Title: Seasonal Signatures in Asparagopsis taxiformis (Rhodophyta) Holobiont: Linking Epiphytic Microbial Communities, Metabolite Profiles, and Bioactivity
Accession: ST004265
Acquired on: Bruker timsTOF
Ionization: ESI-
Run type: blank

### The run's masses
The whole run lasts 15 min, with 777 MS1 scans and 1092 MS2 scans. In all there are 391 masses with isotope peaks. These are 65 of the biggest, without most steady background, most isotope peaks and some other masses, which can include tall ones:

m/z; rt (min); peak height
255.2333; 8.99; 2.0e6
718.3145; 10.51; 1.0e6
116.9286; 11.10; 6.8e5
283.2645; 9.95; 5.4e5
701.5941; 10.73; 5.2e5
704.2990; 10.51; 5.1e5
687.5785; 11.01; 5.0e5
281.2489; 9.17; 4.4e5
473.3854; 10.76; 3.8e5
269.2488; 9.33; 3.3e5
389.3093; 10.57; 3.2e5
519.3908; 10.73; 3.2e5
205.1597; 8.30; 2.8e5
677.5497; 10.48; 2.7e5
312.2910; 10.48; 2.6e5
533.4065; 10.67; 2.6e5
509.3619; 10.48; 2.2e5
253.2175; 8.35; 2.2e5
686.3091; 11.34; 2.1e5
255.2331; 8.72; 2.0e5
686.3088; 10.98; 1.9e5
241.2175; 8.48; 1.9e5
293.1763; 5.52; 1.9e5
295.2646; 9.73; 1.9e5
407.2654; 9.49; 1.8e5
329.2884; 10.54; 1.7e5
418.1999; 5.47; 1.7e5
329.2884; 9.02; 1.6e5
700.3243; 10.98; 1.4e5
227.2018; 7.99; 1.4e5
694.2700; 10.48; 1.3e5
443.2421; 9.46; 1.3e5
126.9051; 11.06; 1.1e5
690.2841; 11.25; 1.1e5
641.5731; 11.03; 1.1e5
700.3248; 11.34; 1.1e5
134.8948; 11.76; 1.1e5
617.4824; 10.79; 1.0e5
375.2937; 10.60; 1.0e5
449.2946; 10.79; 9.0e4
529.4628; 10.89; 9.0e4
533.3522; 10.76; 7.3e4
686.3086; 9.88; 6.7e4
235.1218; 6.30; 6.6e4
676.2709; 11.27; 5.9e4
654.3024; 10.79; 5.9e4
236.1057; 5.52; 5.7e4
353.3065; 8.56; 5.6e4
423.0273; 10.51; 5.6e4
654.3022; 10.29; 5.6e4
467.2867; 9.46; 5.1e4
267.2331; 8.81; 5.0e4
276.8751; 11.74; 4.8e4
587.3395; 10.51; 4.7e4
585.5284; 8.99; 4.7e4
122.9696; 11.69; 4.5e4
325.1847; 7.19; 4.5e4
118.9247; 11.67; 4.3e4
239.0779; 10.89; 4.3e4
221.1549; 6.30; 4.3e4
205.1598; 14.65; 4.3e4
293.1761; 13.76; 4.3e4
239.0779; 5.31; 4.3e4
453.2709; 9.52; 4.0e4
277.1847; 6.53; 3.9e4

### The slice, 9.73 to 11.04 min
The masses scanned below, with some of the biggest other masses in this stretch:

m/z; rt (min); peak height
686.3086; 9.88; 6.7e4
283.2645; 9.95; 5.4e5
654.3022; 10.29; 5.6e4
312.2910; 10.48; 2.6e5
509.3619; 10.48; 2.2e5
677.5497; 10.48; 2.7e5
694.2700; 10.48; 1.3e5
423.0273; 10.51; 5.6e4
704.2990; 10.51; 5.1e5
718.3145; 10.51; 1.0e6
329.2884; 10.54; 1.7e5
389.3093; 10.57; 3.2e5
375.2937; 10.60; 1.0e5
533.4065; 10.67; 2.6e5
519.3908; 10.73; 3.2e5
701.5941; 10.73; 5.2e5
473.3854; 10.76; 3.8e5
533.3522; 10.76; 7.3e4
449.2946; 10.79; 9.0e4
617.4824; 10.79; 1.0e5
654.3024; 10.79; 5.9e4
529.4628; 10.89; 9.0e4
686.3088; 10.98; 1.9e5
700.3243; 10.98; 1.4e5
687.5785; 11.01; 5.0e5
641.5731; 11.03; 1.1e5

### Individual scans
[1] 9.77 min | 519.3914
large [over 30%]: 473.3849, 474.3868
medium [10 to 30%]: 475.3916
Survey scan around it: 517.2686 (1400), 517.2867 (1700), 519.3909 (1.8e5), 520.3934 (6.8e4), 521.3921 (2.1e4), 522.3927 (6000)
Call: Ion formula probably C28H55O8-. Estimated probability 0.72.
Peak assignments: 473.3849 C27H53O6- loss of CH2O2

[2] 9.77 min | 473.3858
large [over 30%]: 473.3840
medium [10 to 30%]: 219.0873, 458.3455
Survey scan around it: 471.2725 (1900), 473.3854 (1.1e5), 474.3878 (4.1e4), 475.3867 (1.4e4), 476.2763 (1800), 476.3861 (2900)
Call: Appears at about the same time as scan 1, which has this ion among its fragments, so it may be a piece formed before the scan. From this scan alone: Ion formula probably C27H53O6-. This ion alone may not settle the call. Estimated probability 0.67.
Peak assignments: 219.0873 C9H15O6-; 473.3840 precursor

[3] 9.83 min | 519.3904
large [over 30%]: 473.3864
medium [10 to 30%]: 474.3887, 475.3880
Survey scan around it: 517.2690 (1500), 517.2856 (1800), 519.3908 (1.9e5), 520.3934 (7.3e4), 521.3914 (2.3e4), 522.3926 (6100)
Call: Ion formula probably C28H55O8-. Estimated probability 0.72.
Peak assignments: 473.3864 C27H53O6- loss of CH2O2

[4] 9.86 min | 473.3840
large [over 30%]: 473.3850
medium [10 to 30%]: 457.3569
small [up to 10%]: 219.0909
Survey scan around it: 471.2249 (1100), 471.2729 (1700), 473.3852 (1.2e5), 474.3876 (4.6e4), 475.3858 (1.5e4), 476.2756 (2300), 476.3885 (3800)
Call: Elutes with scan 1, whose fragments include this mass, so it may be a piece broken off in the ion source. Without that clue: Ion formula probably C27H53O6-. This ion alone may not settle the call.

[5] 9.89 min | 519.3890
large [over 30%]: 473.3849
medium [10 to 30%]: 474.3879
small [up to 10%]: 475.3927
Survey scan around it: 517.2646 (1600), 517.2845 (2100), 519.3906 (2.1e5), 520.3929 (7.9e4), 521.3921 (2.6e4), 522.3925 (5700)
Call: Ion formula probably C28H55O8-. Estimated probability 0.72.
Peak assignments: 473.3849 C27H53O6- loss of CH2O2

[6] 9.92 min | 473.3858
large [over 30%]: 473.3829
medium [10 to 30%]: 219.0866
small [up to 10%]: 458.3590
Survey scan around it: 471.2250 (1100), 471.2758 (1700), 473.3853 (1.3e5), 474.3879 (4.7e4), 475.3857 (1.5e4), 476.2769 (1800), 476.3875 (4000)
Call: Elutes with scan 1, whose fragments include this mass, so it may be a piece formed before the scan. Without that clue: Ion formula probably C27H53O6-. This ion alone may not settle the call. Estimated probability 0.64.
Peak assignments: 219.0866 C9H15O6-; 473.3829 precursor

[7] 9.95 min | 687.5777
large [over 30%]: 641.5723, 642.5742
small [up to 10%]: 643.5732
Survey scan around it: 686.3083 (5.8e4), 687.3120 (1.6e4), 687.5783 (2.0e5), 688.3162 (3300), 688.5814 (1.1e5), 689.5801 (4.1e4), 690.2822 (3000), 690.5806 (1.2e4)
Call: Likely inorganic or metal-containing ion. Estimated probability 0.80.

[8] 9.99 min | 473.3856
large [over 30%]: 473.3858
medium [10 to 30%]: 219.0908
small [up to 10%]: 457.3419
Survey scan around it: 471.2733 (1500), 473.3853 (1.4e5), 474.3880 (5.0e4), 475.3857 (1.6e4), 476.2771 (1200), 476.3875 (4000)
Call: This mass peaks at the same time as that of scan 1, which has this ion among its fragments, so it may be a piece broken off in the ion source. From this scan alone: Ion formula probably C27H53O6-. This ion alone may not settle the call.

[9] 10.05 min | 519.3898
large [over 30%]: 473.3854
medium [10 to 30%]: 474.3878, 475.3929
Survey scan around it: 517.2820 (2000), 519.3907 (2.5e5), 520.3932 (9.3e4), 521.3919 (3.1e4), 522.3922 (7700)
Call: Ion formula probably C28H55O8-. Estimated probability 0.72.
Peak assignments: 473.3854 C27H53O6- loss of CH2O2

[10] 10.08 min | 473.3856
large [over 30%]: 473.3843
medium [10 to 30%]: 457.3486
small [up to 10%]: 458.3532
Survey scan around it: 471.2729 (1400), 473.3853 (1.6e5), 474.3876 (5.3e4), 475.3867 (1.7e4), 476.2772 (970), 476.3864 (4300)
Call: This mass peaks at the same time as that of scan 1, which has this ion among its fragments, so it may be a piece formed before the scan. Going by this scan only: Ion formula probably C27H53O6-. This ion alone may not settle the call.

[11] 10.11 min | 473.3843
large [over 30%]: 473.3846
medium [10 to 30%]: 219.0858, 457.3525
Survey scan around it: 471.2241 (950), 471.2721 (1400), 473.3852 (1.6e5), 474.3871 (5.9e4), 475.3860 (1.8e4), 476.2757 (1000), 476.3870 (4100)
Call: This mass peaks at the same time as that of scan 1, which has this ion among its fragments, so it may be a piece broken off in the ion source. Going by this scan only: Ion formula probably C27H53O6-. This ion alone may not settle the call.

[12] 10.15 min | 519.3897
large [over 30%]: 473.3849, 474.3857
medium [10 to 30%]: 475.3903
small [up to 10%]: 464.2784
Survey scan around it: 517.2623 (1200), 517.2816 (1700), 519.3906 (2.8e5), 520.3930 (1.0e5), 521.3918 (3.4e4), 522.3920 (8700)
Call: The ion is C28H55O8-. This scan alone may not settle the call. Estimated probability 0.91.
Peak assignments: 473.3849 C27H53O6- loss of CH2O2

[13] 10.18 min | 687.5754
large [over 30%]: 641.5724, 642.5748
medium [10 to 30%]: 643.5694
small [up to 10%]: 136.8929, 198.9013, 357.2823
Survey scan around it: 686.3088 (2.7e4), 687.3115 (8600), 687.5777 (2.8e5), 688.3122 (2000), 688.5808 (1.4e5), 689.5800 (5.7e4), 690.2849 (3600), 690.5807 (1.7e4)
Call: Likely inorganic or metal-containing ion. Estimated probability 0.80.

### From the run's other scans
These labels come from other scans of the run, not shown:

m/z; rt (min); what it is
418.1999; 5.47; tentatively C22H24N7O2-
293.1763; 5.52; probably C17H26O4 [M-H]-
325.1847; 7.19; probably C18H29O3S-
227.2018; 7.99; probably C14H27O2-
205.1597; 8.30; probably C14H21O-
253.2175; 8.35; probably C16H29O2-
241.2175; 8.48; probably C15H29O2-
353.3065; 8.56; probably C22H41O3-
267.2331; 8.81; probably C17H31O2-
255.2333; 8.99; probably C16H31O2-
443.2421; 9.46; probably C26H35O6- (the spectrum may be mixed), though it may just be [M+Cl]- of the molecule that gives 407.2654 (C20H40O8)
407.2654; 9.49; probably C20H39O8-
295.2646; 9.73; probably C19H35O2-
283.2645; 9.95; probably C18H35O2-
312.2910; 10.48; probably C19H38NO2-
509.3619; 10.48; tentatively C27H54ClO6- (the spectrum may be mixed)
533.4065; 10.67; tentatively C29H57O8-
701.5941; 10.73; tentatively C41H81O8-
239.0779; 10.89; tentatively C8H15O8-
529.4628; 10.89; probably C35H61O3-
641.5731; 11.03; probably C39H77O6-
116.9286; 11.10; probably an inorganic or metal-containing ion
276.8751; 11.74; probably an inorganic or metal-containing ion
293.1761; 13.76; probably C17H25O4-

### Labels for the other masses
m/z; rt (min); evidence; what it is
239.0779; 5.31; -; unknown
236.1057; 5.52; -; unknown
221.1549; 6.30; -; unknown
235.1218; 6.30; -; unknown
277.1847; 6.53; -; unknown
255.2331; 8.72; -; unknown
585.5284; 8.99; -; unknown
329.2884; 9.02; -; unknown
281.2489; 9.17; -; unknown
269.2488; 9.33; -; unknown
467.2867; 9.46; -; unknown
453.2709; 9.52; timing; probably [M+HCOO]- of the molecule that gives 407.2654 (C20H40O8)
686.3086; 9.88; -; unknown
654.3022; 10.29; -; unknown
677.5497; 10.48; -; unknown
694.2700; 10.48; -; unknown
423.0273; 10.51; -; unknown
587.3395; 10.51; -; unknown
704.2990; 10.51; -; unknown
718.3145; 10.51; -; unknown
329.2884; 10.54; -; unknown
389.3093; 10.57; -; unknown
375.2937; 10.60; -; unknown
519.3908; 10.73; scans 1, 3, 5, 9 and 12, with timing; probably [M+HCOO]- of the molecule that gives 533.4065 (tentatively C27H54O6)
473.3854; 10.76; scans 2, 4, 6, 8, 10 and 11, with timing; C27H53O6-, probably an in-source fragment of the molecule that gives 519.3908 (tentatively C28H55O8-)
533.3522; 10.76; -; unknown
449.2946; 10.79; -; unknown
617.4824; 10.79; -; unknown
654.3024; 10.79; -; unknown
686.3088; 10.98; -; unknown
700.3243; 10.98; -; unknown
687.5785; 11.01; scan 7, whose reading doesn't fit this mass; unknown
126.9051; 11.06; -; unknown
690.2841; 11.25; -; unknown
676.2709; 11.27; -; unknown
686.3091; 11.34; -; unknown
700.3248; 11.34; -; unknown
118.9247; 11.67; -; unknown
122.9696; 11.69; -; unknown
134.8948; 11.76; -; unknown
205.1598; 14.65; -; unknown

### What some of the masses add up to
- At 9.49 min, 2 masses probably come from one molecule, C20H40O8: 407.2654 [M-H]- and 453.2709 [M+HCOO]-.
- At 10.67 min, 2 masses probably come from one molecule, C27H54O6: 533.4065 [M+CH3COO]- and 519.3908 [M+HCOO]-.